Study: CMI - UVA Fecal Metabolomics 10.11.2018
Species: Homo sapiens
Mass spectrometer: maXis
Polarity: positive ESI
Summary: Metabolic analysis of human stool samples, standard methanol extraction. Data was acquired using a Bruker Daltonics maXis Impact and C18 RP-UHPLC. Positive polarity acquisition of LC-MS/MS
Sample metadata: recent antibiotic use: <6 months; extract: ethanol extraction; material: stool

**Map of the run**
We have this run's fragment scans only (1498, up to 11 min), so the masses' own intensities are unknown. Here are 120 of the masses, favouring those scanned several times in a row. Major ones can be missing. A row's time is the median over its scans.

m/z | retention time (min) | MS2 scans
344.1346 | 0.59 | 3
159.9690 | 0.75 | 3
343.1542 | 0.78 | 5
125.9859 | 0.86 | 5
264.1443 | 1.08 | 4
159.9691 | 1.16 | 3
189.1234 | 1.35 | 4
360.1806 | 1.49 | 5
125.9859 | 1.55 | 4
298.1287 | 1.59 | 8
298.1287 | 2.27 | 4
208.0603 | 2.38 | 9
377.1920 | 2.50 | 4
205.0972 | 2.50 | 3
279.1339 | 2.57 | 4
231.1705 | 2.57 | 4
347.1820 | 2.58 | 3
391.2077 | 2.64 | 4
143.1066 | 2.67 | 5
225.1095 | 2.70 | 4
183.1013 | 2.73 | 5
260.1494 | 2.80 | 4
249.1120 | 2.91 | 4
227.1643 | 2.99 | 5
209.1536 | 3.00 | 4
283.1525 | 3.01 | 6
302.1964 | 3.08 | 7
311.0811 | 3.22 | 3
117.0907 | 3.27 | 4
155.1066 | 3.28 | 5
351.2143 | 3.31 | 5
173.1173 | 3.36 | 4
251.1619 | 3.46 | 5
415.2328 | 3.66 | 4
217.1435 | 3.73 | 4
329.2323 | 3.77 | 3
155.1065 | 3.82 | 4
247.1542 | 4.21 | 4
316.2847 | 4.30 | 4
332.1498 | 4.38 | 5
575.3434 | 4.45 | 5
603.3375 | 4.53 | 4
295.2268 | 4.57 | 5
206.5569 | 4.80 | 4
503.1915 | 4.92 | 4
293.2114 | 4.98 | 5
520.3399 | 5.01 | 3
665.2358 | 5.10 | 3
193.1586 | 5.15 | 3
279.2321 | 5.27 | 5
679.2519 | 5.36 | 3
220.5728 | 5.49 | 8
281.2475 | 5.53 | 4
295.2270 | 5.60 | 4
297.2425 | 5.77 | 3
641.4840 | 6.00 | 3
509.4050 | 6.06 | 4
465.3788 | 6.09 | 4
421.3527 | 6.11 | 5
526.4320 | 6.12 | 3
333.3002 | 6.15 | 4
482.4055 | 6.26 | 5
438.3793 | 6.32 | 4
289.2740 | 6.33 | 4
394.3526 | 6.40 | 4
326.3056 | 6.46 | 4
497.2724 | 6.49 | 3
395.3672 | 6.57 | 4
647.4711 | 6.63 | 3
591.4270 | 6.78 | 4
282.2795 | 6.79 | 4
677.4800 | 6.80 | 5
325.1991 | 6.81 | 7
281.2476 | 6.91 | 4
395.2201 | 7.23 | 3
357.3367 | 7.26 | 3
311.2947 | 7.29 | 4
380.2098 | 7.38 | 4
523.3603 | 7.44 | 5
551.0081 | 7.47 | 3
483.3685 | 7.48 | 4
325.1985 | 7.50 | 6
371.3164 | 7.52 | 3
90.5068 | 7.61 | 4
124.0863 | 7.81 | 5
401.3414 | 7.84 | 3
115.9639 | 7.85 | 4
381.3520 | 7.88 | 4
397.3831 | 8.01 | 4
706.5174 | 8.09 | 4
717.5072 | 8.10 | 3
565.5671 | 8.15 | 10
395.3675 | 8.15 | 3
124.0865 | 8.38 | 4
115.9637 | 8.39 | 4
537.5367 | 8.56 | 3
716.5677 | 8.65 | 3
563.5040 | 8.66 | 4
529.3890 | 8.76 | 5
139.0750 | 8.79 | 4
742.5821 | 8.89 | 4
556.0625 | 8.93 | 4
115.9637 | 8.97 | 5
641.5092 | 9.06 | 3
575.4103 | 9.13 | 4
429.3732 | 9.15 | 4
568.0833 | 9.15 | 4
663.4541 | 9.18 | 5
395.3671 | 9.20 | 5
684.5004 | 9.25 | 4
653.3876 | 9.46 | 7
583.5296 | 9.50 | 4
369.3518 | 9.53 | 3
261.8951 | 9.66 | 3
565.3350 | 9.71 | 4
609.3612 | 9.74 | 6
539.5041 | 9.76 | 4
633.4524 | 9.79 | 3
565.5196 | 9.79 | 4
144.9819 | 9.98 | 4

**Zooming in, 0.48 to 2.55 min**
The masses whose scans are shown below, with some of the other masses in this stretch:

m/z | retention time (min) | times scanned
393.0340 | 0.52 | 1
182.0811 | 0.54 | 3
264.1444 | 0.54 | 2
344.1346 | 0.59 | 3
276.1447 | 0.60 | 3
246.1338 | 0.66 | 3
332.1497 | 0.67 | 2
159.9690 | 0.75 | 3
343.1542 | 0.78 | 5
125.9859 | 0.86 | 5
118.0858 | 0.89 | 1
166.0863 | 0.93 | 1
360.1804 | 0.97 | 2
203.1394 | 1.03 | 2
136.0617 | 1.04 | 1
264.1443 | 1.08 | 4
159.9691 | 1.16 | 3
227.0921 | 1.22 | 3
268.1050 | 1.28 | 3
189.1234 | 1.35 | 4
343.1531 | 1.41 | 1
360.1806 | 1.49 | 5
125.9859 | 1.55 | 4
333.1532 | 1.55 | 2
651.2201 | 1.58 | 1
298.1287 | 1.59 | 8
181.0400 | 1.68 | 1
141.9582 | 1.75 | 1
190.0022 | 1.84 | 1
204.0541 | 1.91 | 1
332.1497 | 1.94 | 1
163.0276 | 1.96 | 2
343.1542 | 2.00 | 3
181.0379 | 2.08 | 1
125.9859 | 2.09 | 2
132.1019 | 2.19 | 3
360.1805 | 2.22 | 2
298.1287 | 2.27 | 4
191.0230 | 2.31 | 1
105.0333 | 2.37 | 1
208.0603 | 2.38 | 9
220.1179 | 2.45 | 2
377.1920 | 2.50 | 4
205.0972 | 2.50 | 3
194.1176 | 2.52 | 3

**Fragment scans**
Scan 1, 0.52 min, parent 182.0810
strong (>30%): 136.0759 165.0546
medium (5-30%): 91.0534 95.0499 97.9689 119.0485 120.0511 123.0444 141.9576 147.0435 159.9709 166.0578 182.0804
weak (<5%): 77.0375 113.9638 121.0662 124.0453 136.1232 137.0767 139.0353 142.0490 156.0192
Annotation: The ion is C9H12NO3+. (p = 1.00). Likely class: Carboxylic acids and derivatives.
Fragment ions: m/z 182.0804 C9H12NO3+ precursor; m/z 165.0546 C9H9O3+; m/z 147.0435 C9H7O2+; m/z 136.0759 C8H10NO+; m/z 123.0444 C7H7O2+; m/z 119.0485 C8H7O+; m/z 95.0499 C6H7O+; m/z 91.0534 C7H7+

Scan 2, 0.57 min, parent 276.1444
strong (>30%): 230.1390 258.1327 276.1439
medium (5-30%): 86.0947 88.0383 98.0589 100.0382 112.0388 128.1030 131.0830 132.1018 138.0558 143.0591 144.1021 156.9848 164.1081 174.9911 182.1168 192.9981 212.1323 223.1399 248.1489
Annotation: The ion is C12H22NO6+. (p = 0.99). Likely class: Carboxylic acids and derivatives.
Fragment ions: m/z 276.1439 C12H22NO6+ precursor; m/z 258.1327 C12H20NO5+; m/z 248.1489 C11H22NO5+; m/z 230.1390 C11H20NO4+; m/z 182.1168 C10H16NO2+; m/z 144.1021 C7H14NO2+; m/z 132.1018 C6H14NO2+; m/z 112.0388 C5H6NO2+; m/z 100.0382 C4H6NO2+; m/z 98.0589 C5H8NO+; m/z 88.0383 C3H6NO2+

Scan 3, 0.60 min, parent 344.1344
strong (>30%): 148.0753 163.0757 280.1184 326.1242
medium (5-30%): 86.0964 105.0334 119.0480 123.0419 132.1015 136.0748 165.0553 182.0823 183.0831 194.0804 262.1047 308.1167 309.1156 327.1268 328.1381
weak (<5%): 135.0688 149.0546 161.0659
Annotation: The ion is C15H22NO8+.

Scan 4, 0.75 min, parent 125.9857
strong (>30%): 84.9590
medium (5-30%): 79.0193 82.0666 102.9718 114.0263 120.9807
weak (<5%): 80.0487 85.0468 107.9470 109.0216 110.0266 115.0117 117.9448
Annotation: Probably not a sample metabolite as such: calcium adduct ion, CaC3H4NO2+. (p = 0.65)

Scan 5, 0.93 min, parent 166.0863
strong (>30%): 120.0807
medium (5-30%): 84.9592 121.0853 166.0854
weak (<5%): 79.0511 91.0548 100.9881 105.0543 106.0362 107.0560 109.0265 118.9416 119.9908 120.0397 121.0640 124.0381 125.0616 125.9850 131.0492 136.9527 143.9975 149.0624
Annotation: C9H12NO2+; most likely C9H11NO2 as [M+H]+. No structure assigned. This scan alone may not settle the call. (p = 0.87).
Fragment ions: m/z 166.0854 C9H12NO2+ precursor; m/z 120.0807 C8H10N+
Ranked candidates: 12% Cinnamic acid, O=C(O)C=Cc1ccccc1 as [M+NH4]+; 4% Phenylalanine, NC(Cc1ccccc1)C(=O)O as [M+H]+; 84% something else

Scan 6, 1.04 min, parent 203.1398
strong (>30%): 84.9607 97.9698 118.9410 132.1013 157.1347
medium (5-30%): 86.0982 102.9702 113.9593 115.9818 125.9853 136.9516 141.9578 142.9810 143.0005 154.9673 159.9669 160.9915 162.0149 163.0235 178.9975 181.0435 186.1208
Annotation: The ion is C9H19N2O3+. This scan alone may not settle the call. Much of the strong signal is not assigned to this ion.

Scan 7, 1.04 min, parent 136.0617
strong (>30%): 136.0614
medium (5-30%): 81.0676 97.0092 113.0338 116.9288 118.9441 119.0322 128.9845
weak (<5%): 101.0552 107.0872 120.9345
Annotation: Tentative composition C5H6N5+.

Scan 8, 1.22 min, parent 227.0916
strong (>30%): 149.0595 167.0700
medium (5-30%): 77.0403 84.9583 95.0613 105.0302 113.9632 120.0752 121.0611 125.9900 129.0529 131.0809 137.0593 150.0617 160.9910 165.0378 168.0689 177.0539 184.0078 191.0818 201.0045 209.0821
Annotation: The ion is C11H15O5+. (p = 1.00).
Fragment ions: m/z 177.0539 C10H9O3+; m/z 167.0700 C9H11O3+; m/z 149.0595 C9H9O2+; m/z 137.0593 C8H9O2+
Ranked candidates for C11H14O5 [M+H]+: 26% Genipin, COC(=O)C1=COC(O)C2C(CO)=CCC12; 5% COC(=O)C1=COC(O)C2C1CC1OC12C; 4% C=C1C2OC(OC)C3C1C1OC1C3(CO)O2; 65% something else

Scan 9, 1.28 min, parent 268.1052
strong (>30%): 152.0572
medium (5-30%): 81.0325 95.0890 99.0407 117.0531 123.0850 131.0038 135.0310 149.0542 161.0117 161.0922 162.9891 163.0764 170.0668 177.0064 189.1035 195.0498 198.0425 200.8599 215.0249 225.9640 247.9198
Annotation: [M+H]+ of C10H13N5O4; best candidate, uncertain: 2'-Deoxyguanosine, N=c1nc(O)c2ncn(C3CC(O)C(CO)O3)c2[nH]1. (p = 0.52). Likely class: Purine nucleosides. This scan alone may not settle the call.
Fragment ions: m/z 170.0668 C5H8N5O2+; m/z 152.0572 C5H6N5O+; m/z 135.0310 C7H5NO2+•; m/z 81.0325 C5H5O+
Ranked candidates for C10H13N5O4 [M+H]+: 52% 2'-Deoxyguanosine, N=c1nc(O)c2ncn(C3CC(O)C(CO)O3)c2[nH]1; 3% Nc1nc(=O)c2ncn(C3OC(CO)CC3O)c2[nH]1; 45% something else

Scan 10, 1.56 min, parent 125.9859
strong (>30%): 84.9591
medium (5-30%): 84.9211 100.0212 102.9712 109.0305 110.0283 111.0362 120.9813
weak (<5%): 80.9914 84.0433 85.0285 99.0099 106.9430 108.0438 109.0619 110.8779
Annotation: Probably not a sample metabolite as such: calcium adduct ion, CaC3H4NO2+. (p = 0.65)

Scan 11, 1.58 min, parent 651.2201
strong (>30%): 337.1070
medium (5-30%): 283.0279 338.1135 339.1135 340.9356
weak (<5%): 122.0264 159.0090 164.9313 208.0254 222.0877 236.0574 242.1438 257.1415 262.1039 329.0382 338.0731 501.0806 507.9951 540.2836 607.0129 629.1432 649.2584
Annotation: Tentative composition C36H36NaO10+. (p = 0.55).
Fragment ions: m/z 338.1135 C20H18O5+•; m/z 337.1070 C20H17O5+

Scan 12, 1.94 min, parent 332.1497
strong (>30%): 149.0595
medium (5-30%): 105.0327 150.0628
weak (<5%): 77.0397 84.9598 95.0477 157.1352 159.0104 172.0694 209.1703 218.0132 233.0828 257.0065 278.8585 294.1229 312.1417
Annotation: The ion is C18H22NO5+. Another ion of the same compound would help confirm this. (p = 0.90).
Fragment ions: m/z 149.0595 C9H9O2+; m/z 105.0327 C7H5O+

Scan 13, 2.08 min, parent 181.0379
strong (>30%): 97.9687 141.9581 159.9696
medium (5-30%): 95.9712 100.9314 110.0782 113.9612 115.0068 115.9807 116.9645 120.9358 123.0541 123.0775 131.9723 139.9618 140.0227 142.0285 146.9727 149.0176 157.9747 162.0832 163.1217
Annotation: Likely inorganic or metal-containing ion. (p = 0.80)

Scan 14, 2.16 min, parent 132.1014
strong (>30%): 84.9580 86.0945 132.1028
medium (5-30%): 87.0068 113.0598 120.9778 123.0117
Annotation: Tentative composition C6H14NO2+. This scan alone may not settle the call.

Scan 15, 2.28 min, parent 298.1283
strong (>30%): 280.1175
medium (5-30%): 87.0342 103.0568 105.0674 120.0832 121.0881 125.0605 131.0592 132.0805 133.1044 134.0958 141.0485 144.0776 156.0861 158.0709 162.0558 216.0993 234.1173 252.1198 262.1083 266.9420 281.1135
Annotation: The ion is C14H20NO6+. (p = 0.99).
Fragment ions: m/z 280.1175 C14H18NO5+; m/z 134.0958 C9H12N+; m/z 132.0805 C9H10N+

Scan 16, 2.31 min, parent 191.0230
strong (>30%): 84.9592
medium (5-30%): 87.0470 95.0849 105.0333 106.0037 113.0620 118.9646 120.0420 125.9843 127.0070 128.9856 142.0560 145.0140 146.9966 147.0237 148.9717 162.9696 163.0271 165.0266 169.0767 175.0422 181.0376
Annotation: Mass differences fit CO to 163.0271, CH2O2 + H2O to 127.0070. No confident formula. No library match.

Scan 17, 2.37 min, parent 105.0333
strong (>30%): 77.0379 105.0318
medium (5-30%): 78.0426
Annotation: The ion is C7H5O+. This scan alone may not settle the call. (p = 0.98).
Fragment ions: m/z 77.0379 C6H5+
Ranked candidates for C7H4O [M+H]+: 14% hepta-2,4,6-triyn-1-ol, C#CC#CC#CCO; 3% bicyclo[4.1.0]hepta-1,3,5-trien-7-one, O=c1c2ccccc12; 83% something else

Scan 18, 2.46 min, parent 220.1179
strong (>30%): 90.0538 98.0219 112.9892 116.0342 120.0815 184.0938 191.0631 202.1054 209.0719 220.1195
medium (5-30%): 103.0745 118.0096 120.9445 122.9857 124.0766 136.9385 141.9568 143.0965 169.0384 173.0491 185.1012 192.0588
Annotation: Low-mass fragments fit 116.0342 C4H6NO3+. No confident formula. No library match.

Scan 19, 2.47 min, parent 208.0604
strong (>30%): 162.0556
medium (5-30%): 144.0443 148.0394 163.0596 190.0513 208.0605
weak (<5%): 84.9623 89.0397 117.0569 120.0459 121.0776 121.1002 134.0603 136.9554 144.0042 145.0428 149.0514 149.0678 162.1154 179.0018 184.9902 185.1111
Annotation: The ion is C10H10NO4+. This scan alone may not settle the call.

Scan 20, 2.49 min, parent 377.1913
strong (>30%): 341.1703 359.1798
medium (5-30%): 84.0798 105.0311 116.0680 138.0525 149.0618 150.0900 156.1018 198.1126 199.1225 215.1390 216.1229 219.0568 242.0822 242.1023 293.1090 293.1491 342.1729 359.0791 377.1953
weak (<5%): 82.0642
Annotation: C16H29N2O8+; most likely C16H28N2O8 as [M+H]+. No structure assigned. (p = 0.93). Likely class: Carboxylic acids and derivatives.
Fragment ions: m/z 377.1953 C16H29N2O8+ precursor; m/z 359.1798 C16H27N2O7+; m/z 341.1703 C16H25N2O6+; m/z 293.1491 C15H21N2O4+; m/z 242.1023 C11H16NO5+; m/z 216.1229 C10H18NO4+; m/z 215.1390 C10H19N2O3+; m/z 199.1225 C13H15N2+; m/z 198.1126 C10H16NO3+; m/z 156.1018 C8H14NO2+; m/z 150.0900 C9H12NO+; m/z 84.0798 C5H10N+; m/z 82.0642 C5H8N+
Ranked candidates for C16H28N2O8 [M+H]+: 11% CC(C)C(NCC(=O)C(O)C(O)C(O)CO)C(=O)N1CCCC1C(=O)O (in silico); 89% something else

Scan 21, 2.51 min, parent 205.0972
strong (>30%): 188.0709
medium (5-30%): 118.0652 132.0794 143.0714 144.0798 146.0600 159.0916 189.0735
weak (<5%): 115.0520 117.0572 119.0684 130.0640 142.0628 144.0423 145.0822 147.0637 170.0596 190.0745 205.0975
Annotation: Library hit: Tryptophan; C11H12N2O2; [M+H]+; NC(Cc1c[nH]c2ccccc12)C(=O)O. The isomer O=C(O)CNCc1c[nH]c2ccccc12 fits about as well. Compound class: Organoheterocyclic compounds > Indoles and derivatives.
Fragment ions: m/z 205.0975 C11H13N2O2+ precursor; m/z 188.0709 C11H10NO2+; m/z 170.0596 C11H8NO+; m/z 159.0916 C10H11N2+; m/z 146.0600 C9H8NO+; m/z 144.0798 C10H10N+; m/z 130.0640 C9H8N+; m/z 118.0652 C8H8N+

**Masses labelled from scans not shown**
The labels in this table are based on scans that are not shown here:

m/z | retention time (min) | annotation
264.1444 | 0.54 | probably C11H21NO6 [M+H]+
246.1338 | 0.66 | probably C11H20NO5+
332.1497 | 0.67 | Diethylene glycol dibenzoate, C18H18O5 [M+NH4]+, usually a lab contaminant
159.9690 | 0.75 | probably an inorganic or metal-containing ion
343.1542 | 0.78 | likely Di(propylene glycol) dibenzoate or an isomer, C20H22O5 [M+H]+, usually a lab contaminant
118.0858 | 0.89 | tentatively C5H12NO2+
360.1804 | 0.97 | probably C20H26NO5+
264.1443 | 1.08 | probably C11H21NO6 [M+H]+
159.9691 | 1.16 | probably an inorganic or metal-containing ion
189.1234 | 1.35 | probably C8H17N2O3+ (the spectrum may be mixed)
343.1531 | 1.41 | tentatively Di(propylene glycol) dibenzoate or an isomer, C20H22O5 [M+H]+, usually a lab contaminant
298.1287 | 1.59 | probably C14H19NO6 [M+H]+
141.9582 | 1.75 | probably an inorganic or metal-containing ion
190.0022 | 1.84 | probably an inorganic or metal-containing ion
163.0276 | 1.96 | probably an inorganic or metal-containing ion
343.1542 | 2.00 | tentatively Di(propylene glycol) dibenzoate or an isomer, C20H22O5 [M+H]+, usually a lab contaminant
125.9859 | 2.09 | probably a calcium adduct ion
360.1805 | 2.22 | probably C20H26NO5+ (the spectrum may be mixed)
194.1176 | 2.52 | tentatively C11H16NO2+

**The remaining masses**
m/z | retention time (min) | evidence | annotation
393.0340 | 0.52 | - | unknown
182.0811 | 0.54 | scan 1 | C9H12NO3+
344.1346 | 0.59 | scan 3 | probably C15H22NO8+
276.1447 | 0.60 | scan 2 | C12H22NO6+
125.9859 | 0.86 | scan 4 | probably a calcium adduct ion
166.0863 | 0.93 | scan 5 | probably C9H11NO2 [M+H]+
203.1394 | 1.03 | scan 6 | probably C9H19N2O3+ (the spectrum may be mixed)
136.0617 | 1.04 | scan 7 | tentatively C5H6N5+
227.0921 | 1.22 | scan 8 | C11H15O5+
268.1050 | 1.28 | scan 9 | tentatively 2'-Deoxyguanosine, C10H13N5O4 [M+H]+
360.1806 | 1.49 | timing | probably [M+NH4]+ of the molecule that gives 343.1531 (tentatively Di(propylene glycol) dibenzoate or an isomer), usually a lab contaminant
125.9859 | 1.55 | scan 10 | probably a calcium adduct ion
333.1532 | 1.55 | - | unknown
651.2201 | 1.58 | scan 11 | tentatively C36H36NaO10+
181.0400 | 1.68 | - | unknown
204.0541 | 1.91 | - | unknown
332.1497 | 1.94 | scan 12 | probably C18H22NO5+
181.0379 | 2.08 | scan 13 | probably an inorganic or metal-containing ion
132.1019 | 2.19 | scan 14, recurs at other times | tentatively C6H14NO2+ (perhaps background, or a peak's tail)
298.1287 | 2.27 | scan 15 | C14H20NO6+
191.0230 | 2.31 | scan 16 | unknown
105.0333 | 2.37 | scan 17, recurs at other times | probably C7H5O+ (perhaps background, or a peak's tail)
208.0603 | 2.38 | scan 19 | probably C10H10NO4+
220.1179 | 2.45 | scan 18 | unknown
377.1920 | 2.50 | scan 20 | probably C16H28N2O8 [M+H]+
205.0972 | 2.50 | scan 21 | putatively Tryptophan or an isomer, C11H12N2O2 [M+H]+

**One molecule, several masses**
- At 1.41 min, 2 masses probably come from one molecule, tentatively Di(propylene glycol) dibenzoate or an isomer (C20H22O5), usually a lab contaminant: 343.1531 [M+H]+ and 360.1806 [M+NH4]+.